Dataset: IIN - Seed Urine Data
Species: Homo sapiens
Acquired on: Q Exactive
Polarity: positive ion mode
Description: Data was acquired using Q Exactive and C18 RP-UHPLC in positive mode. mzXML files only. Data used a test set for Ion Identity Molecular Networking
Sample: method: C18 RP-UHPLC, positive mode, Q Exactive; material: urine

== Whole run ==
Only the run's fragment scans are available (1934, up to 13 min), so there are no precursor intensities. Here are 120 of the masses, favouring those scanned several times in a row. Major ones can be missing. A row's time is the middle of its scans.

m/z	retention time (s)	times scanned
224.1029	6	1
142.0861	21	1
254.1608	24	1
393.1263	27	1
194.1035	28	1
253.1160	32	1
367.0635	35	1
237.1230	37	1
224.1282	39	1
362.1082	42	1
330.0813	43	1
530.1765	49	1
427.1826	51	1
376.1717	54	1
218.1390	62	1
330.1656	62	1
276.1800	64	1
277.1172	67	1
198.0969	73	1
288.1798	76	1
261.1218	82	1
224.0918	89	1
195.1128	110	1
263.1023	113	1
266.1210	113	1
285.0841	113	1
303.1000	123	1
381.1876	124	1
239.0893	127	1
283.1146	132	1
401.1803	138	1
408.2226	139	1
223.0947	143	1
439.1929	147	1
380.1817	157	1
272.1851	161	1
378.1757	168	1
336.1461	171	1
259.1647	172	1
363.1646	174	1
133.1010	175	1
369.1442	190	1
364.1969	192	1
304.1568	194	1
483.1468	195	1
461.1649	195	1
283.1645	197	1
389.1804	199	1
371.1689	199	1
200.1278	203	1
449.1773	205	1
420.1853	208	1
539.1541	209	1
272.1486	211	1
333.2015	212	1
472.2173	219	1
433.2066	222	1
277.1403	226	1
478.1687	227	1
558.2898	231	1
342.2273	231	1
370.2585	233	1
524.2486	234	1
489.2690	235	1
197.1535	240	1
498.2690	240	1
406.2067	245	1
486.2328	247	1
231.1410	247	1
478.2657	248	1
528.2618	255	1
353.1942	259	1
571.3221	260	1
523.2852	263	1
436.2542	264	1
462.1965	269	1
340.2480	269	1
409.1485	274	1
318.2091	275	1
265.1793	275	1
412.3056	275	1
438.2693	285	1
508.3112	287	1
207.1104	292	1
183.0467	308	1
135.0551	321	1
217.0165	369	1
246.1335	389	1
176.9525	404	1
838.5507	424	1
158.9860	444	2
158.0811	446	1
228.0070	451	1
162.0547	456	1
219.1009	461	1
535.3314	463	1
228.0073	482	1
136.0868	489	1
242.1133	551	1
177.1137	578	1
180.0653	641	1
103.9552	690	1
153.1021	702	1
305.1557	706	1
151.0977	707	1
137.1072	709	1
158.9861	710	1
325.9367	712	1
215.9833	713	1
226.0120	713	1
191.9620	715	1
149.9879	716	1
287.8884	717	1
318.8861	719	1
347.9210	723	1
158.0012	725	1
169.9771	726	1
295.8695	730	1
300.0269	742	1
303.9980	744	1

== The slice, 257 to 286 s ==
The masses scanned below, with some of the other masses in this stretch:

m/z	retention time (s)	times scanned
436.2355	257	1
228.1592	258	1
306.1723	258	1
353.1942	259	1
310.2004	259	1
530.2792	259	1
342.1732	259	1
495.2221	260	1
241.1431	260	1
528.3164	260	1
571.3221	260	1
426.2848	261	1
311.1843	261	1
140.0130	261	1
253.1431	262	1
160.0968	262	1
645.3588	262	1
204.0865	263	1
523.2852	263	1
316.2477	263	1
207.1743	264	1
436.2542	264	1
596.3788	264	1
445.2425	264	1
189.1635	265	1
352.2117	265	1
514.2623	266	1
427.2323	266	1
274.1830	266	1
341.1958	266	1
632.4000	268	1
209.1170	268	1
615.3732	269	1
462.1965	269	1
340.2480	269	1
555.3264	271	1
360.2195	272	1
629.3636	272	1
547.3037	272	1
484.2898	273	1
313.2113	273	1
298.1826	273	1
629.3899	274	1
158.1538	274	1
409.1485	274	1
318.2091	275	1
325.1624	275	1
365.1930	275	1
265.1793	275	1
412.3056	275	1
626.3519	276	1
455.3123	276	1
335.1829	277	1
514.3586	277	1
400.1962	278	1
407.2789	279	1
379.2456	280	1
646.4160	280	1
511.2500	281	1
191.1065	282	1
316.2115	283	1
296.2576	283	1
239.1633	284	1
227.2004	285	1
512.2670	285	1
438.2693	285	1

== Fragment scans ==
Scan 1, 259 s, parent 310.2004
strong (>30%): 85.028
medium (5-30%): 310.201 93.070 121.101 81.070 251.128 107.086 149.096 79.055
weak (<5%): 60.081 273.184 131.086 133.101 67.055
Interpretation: Level 3: CAR 10:3 | C17H27NO4 | [M+H]+.
Peak formulas, by exact mass:
- 310.201 C17H28NO4+ precursor
- 251.128 C14H19O4+ (loss of C3H9N)
- 149.096 C10H13O+
- 121.101 C9H13+
- 107.086 C8H11+
- 93.070 C7H9+
- 85.028 C4H5O2+
- 81.070 C6H9+
- 79.055 C6H7+

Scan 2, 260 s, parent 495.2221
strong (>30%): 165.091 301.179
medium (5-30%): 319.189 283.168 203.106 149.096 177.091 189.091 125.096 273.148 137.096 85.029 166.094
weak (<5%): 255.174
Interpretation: The ion is C25H35O10+.
Peak formulas, by exact mass:
- 301.179 C19H25O3+
- 283.168 C19H23O2+
- 273.148 C17H21O3+
- 255.174 C18H23O+
- 203.106 C13H15O2+
- 189.091 C12H13O2+
- 177.091 C11H13O2+
- 165.091 C10H13O2+
- 149.096 C10H13O+
- 137.096 C9H13O+
- 125.096 C8H13O+
- 85.029 C4H5O2+

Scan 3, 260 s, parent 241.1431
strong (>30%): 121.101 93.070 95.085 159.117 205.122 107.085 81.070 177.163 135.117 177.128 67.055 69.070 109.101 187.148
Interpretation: Likely formula C13H20O4 ([M+H]+, ion C13H21O4+).
Peak formulas, by exact mass:
- 205.122 C13H17O2+ (loss of 2 H2O)
- 177.128 C12H17O+ (loss of CH2O2 + H2O)
- 159.117 C12H15+
- 135.117 C10H15+
- 121.101 C9H13+
- 109.101 C8H13+
- 107.085 C8H11+
- 95.085 C7H11+
- 93.070 C7H9+
- 81.070 C6H9+
- 69.070 C5H9+
- 67.055 C5H7+

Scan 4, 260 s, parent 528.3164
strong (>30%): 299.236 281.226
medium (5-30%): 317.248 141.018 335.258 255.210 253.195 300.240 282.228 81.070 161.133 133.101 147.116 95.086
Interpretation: Likely formula C27H42O9 ([M+NH4]+, ion C27H46NO9+). Class: Steroids and steroid derivatives.
Peak formulas, by exact mass:
- 335.258 C21H35O3+
- 317.248 C21H33O2+
- 299.236 C21H31O+
- 281.226 C21H29+
- 255.210 C19H27+
- 253.195 C19H25+
- 161.133 C12H17+
- 147.116 C11H15+
- 141.018 C6H5O4+
- 133.101 C10H13+
- 95.086 C7H11+
- 81.070 C6H9+

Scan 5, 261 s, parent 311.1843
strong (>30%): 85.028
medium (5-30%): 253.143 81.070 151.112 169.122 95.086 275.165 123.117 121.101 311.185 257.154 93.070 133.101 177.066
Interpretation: The ion is C17H27O5+. This ion alone may not settle the call.
Peak formulas, by exact mass:
- 311.185 C17H27O5+ precursor
- 275.165 C17H23O3+ (loss of 2 H2O)
- 257.154 C17H21O2+ (loss of 3 H2O)
- 253.143 C14H21O4+ (loss of C3H6O)
- 169.122 C10H17O2+
- 151.112 C10H15O+
- 133.101 C10H13+
- 123.117 C9H15+
- 121.101 C9H13+
- 95.086 C7H11+
- 93.070 C7H9+
- 85.028 C4H5O2+
- 81.070 C6H9+

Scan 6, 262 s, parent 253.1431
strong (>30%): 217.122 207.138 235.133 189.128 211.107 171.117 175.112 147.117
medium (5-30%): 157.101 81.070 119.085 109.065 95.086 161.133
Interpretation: The ion is C14H21O4+.
Peak formulas, by exact mass:
- 235.133 C14H19O3+ (loss of H2O)
- 217.122 C14H17O2+ (loss of 2 H2O)
- 207.138 C13H19O2+ (loss of CH2O2)
- 189.128 C13H17O+ (loss of CH2O2 + H2O)
- 175.112 C12H15O+ (loss of C2H6O3)
- 171.117 C13H15+
- 161.133 C12H17+ (loss of C2H4O4)
- 157.101 C12H13+
- 147.117 C11H15+
- 119.085 C9H11+
- 109.065 C7H9O+
- 95.086 C7H11+
- 81.070 C6H9+

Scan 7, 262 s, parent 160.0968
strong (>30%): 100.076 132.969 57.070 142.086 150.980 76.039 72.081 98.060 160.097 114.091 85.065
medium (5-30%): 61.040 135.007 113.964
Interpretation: Likely formula C7H13NO3 ([M+H]+, ion C7H14NO3+).
Ranked candidates for C7H13NO3 [M+H]+:
- Gly-C5:0, CCCCC(=O)NCC(=O)O: 0.07
- Isovalerylglycine, CC(C)CC(=O)NCC(=O)O: 0.04
- 2-methylbutyrylglycine, CCC(C)C(=O)NCC(=O)O: 0.03
- other: 0.86
Peak formulas, by exact mass:
- 160.097 C7H14NO3+ precursor
- 142.086 C7H12NO2+ (loss of H2O)
- 114.091 C6H12NO+ (loss of CH2O2)
- 100.076 C5H10NO+ (loss of C2H4O2)
- 98.060 C5H8NO+ (loss of C2H6O2)
- 85.065 C5H9O+ (loss of C2H5NO2)
- 76.039 C2H6NO2+ (loss of C5H8O)
- 72.081 C4H10N+ (loss of C3H4O3)
- 57.070 C4H9+

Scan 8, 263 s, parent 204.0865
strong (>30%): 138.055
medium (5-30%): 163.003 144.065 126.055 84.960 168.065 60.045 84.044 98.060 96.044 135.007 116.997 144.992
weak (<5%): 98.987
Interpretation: The ion is C8H14NO5+. Class: Organooxygen compounds.
Peak formulas, by exact mass:
- 168.065 C8H10NO3+ (loss of 2 H2O)
- 144.065 C6H10NO3+ (loss of C2H4O2)
- 138.055 C7H8NO2+
- 126.055 C6H8NO2+ (loss of C2H6O3)
- 98.060 C5H8NO+
- 96.044 C5H6NO+
- 84.044 C4H6NO+
- 60.045 C2H6NO+

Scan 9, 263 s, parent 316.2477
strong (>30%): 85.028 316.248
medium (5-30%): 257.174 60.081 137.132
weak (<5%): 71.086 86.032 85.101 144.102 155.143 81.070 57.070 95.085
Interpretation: [M+H]+ of CAR 10:0, C17H33NO4; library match, given at the level the spectrum supports. Class: acylcarnitine.
Peak formulas, by exact mass:
- 316.248 C17H34NO4+ precursor
- 257.174 C14H25O4+ (loss of C3H9N)
- 155.143 C10H19O+
- 144.102 C7H14NO2+
- 95.085 C7H11+
- 85.101 C6H13+
- 85.028 C4H5O2+
- 81.070 C6H9+
- 71.086 C5H11+
- 60.081 C3H10N+
- 57.070 C4H9+

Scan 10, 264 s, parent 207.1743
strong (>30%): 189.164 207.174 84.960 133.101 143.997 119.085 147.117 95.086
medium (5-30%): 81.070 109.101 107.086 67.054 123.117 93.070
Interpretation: The ion is C14H23O+. May be an in-source fragment.
Peak formulas, by exact mass:
- 207.174 C14H23O+ precursor
- 189.164 C14H21+ (loss of H2O)
- 147.117 C11H15+ (loss of C3H8O)
- 133.101 C10H13+ (loss of C4H10O)
- 123.117 C9H15+ (loss of C5H8O)
- 119.085 C9H11+ (loss of C5H12O)
- 109.101 C8H13+ (loss of C6H10O)
- 107.086 C8H11+
- 95.086 C7H11+
- 93.070 C7H9+
- 81.070 C6H9+
- 67.054 C5H7+

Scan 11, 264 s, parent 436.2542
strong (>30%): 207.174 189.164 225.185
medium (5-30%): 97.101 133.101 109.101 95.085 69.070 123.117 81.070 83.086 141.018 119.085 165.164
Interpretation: Likely formula C20H34O9 ([M+NH4]+, ion C20H38NO9+).
Peak formulas, by exact mass:
- 225.185 C14H25O2+
- 207.174 C14H23O+
- 189.164 C14H21+
- 165.164 C12H21+
- 141.018 C6H5O4+
- 133.101 C10H13+
- 123.117 C9H15+
- 119.085 C9H11+
- 109.101 C8H13+
- 97.101 C7H13+
- 95.085 C7H11+
- 83.086 C6H11+
- 81.070 C6H9+
- 69.070 C5H9+

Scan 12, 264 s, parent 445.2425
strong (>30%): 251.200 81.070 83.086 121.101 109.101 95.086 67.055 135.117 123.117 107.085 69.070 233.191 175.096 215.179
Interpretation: The ion is C22H37O9+.
Peak formulas, by exact mass:
- 251.200 C16H27O2+
- 233.191 C16H25O+
- 215.179 C16H23+
- 175.096 C8H15O4+
- 135.117 C10H15+
- 123.117 C9H15+
- 121.101 C9H13+
- 109.101 C8H13+
- 107.085 C8H11+
- 95.086 C7H11+
- 83.086 C6H11+
- 81.070 C6H9+
- 69.070 C5H9+
- 67.055 C5H7+

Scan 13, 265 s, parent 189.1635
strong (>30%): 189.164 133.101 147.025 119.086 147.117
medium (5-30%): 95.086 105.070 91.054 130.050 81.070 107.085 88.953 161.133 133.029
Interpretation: The ion is C14H21+. May be an in-source fragment.
Peak formulas, by exact mass:
- 189.164 C14H21+ precursor
- 161.133 C12H17+ (loss of C2H4)
- 147.117 C11H15+ (loss of C3H6)
- 133.101 C10H13+ (loss of C4H8)
- 119.086 C9H11+ (loss of C5H10)
- 107.085 C8H11+ (loss of C6H10)
- 105.070 C8H9+ (loss of C6H12)
- 95.086 C7H11+ (loss of C7H10)
- 91.054 C7H7+ (loss of C7H14)
- 81.070 C6H9+

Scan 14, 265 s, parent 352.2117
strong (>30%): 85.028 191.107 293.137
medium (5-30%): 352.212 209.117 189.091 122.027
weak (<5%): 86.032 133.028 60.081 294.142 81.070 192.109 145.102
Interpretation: The ion is C19H30NO5+.
Peak formulas, by exact mass:
- 352.212 C19H30NO5+ precursor
- 293.137 C16H21O5+ (loss of C3H9N)
- 209.117 C12H17O3+
- 191.107 C12H15O2+
- 189.091 C12H13O2+
- 85.028 C4H5O2+

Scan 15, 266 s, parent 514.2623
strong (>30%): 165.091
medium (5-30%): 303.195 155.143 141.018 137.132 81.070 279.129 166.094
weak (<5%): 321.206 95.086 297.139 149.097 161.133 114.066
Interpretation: Likely formula C25H36O10 ([M+NH4]+, ion C25H40NO10+). Class: Organooxygen compounds.
Ranked candidates for C25H36O10 [M+NH4]+:
- alpha-CMBHC glucuronide, Cc1c(C)c2c(c(C)c1OC1OC(C(=O)O)C(O)C(O)C1O)CCC(C)(CCCC(C)C(=O)O)O2: 0.16
- other: 0.84
Peak formulas, by exact mass:
- 321.206 C19H29O4+
- 303.195 C19H27O3+
- 165.091 C10H13O2+
- 155.143 C10H19O+
- 149.097 C10H13O+
- 141.018 C6H5O4+
- 137.132 C10H17+
- 95.086 C7H11+
- 81.070 C6H9+

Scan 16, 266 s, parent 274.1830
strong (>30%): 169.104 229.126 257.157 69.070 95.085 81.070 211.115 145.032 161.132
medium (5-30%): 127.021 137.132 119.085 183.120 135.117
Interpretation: The ion is C14H28NO2S+.
Peak formulas, by exact mass:
- 257.157 C14H25O2S+ (loss of NH3)
- 229.126 C12H21O2S+ (loss of C2H7N)
- 211.115 C12H19OS+
- 183.120 C11H19S+ (loss of C3H9NO2)
- 169.104 C10H17S+
- 161.132 C12H17+
- 145.032 C6H9O2S+
- 137.132 C10H17+
- 135.117 C10H15+
- 127.021 C6H7OS+
- 119.085 C9H11+
- 95.085 C7H11+
- 81.070 C6H9+
- 69.070 C5H9+

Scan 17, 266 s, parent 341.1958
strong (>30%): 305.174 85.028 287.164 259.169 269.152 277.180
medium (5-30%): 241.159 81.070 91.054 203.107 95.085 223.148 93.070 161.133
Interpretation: The ion is C18H29O6+.
Peak formulas, by exact mass:
- 305.174 C18H25O4+ (loss of 2 H2O)
- 287.164 C18H23O3+ (loss of 3 H2O)
- 277.180 C17H25O3+ (loss of CH2O2 + H2O)
- 269.152 C18H21O2+
- 259.169 C17H23O2+
- 241.159 C17H21O+
- 223.148 C17H19+
- 161.133 C12H17+
- 95.085 C7H11+
- 93.070 C7H9+
- 91.054 C7H7+
- 85.028 C4H5O2+
- 81.070 C6H9+

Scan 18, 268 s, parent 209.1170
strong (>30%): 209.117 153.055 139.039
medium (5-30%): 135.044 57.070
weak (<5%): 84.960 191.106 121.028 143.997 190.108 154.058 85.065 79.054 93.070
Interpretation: The ion is C12H17O3+.
Peak formulas, by exact mass:
- 209.117 C12H17O3+ precursor
- 191.106 C12H15O2+ (loss of H2O)
- 153.055 C8H9O3+ (loss of C4H8)
- 139.039 C7H7O3+ (loss of C5H10)
- 135.044 C8H7O2+ (loss of C4H10O)
- 121.028 C7H5O2+ (loss of C5H12O)
- 57.070 C4H9+

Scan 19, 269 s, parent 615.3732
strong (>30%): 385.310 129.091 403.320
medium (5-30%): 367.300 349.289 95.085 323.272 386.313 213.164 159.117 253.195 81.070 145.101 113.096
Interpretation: Likely formula C32H54O11 ([M+H]+, ion C32H55O11+). Class: Steroids and steroid derivatives.
Peak formulas, by exact mass:
- 403.320 C26H43O3+
- 385.310 C26H41O2+
- 253.195 C19H25+
- 213.164 C16H21+
- 159.117 C12H15+
- 145.101 C11H13+
- 129.091 C7H13O2+
- 113.096 C7H13O+
- 95.085 C7H11+
- 81.070 C6H9+

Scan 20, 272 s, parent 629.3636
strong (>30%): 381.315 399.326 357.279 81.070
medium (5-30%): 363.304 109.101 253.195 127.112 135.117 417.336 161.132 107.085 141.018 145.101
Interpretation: Fragments with one fitting formula: 161.132 C12H17+, 145.101 C11H13+, 135.117 C10H15+, 127.112 C8H15O+, 109.101 C8H13+, 107.085 C8H11+, 81.070 C6H9+. Tentative formulas, best first: C31H53N2O11+ 0.31.

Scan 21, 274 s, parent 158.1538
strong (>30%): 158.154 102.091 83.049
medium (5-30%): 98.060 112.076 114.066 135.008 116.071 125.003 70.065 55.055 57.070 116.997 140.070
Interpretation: Likely formula C9H19NO ([M+H]+, ion C9H20NO+).

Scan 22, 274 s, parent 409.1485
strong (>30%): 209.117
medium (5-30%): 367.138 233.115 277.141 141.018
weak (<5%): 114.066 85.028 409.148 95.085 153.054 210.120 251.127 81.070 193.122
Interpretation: Ion formula probably C20H25O9+. This ion alone may not settle the call.
Peak formulas, by exact mass:
- 409.148 C20H25O9+ precursor
- 367.138 C18H23O8+ (loss of C2H2O)
- 209.117 C12H17O3+
- 141.018 C6H5O4+

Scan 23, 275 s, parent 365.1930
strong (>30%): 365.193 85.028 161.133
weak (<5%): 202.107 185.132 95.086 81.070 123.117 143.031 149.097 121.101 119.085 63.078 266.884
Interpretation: Likely formula C18H30O6 ([M+Na]+, ion C18H30NaO6+). This scan alone may not settle the call.
Peak formulas, by exact mass:
- 365.193 C18H30NaO6+ precursor
- 185.132 C14H17+
- 161.133 C12H17+
- 149.097 C10H13O+
- 143.031 C4H8NaO4+
- 123.117 C9H15+
- 121.101 C9H13+
- 119.085 C9H11+
- 95.086 C7H11+
- 85.028 C4H5O2+
- 81.070 C6H9+

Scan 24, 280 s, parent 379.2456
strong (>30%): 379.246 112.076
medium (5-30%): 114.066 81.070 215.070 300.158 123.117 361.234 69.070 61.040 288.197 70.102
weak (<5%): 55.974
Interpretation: Fragments with one fitting formula: 123.117 C9H15+, 114.066 C4H8N3O+, 112.076 C6H10NO+, 81.070 C6H9+, 69.070 C5H9+. Tentative formulas, best first: C18H31N6O3+ 0.42.

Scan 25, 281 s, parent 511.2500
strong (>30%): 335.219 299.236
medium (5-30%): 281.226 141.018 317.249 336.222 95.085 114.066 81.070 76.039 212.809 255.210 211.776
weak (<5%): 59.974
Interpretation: Ion formula probably C24H40NaO10+.
Peak formulas, by exact mass:
- 335.219 C18H32NaO4+
- 281.226 C21H29+
- 255.210 C19H27+
- 141.018 C6H5O4+
- 95.085 C7H11+
- 81.070 C6H9+

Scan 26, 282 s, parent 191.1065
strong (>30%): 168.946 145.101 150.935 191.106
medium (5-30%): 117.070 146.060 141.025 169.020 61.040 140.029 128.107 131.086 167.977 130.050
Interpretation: Ion formula probably C12H15O2+. Much of the strong signal is not assigned to this ion.

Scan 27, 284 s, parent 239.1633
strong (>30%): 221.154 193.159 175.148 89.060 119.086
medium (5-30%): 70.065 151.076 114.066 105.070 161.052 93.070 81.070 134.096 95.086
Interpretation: Precursor loses H2O to 221.154, CH2O2 to 193.159, CH2O2 + H2O to 175.148. Fragments with one fitting formula: 151.076 C9H11O2+, 119.086 C9H11+, 114.066 C4H8N3O+, 105.070 C8H9+, 95.086 C7H11+, 93.070 C7H9+, 89.060 C4H9O2+, 81.070 C6H9+. Often a marker: 89.060 (polyethylene glycol unit); isomers are possible.

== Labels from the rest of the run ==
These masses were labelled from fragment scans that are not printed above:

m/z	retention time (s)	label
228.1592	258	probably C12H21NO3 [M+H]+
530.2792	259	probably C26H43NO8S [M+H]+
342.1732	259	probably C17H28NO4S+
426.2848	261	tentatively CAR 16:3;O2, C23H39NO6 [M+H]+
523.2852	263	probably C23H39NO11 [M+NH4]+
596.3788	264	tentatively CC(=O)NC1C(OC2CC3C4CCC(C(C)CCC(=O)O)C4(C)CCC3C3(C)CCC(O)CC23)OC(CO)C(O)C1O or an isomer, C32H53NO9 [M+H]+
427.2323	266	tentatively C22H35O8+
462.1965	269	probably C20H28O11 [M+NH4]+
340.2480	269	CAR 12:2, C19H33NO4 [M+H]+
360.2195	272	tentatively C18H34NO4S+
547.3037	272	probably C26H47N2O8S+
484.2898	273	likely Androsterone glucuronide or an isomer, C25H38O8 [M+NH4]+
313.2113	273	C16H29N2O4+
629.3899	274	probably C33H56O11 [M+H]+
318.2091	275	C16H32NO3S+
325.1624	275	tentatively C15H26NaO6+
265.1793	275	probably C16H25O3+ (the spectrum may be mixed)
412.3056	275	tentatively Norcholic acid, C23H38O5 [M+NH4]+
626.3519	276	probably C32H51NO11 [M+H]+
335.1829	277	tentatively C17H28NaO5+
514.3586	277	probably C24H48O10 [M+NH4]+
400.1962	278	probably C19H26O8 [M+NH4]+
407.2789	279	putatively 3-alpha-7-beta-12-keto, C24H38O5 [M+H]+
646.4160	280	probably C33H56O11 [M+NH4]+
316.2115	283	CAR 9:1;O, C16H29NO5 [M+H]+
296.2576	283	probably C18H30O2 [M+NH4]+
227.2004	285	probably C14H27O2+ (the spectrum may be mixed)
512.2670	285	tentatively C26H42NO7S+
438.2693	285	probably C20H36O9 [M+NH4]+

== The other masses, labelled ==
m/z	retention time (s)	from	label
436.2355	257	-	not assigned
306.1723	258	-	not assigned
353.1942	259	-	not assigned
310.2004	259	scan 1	CAR 10:3, C17H27NO4 [M+H]+
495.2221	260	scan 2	C25H35O10+
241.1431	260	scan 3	probably C13H20O4 [M+H]+
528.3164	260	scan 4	probably C27H42O9 [M+NH4]+
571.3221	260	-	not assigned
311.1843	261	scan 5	probably C17H27O5+
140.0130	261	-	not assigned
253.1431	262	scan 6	C14H21O4+
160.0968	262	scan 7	probably C7H13NO3 [M+H]+
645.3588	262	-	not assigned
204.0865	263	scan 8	C8H14NO5+
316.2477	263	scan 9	putatively CAR 10:0, C17H33NO4 [M+H]+
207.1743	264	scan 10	C14H23O+
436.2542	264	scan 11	probably C20H34O9 [M+NH4]+
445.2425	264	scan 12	C22H37O9+
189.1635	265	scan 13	C14H21+
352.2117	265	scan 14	C19H30NO5+
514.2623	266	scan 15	probably C25H36O10 [M+NH4]+
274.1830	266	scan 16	C14H28NO2S+
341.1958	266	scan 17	C18H29O6+
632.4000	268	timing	probably [M+NH4]+ of the molecule that gives 615.3732 (C32H54O11)
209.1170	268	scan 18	C12H17O3+
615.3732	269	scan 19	probably C32H54O11 [M+H]+
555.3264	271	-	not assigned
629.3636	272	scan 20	not assigned
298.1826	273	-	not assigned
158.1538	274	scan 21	probably C9H19NO [M+H]+
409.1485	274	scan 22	tentatively C20H25O9+
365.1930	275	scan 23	probably C18H30O6 [M+Na]+
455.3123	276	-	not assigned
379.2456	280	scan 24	not assigned
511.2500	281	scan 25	tentatively C24H40NaO10+
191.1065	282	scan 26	tentatively C12H15O2+ (the spectrum may be mixed)
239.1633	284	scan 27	not assigned

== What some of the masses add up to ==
- At 269 s, 2 masses probably come from one molecule, C32H54O11: 615.3732 [M+H]+ and 632.4000 [M+NH4]+.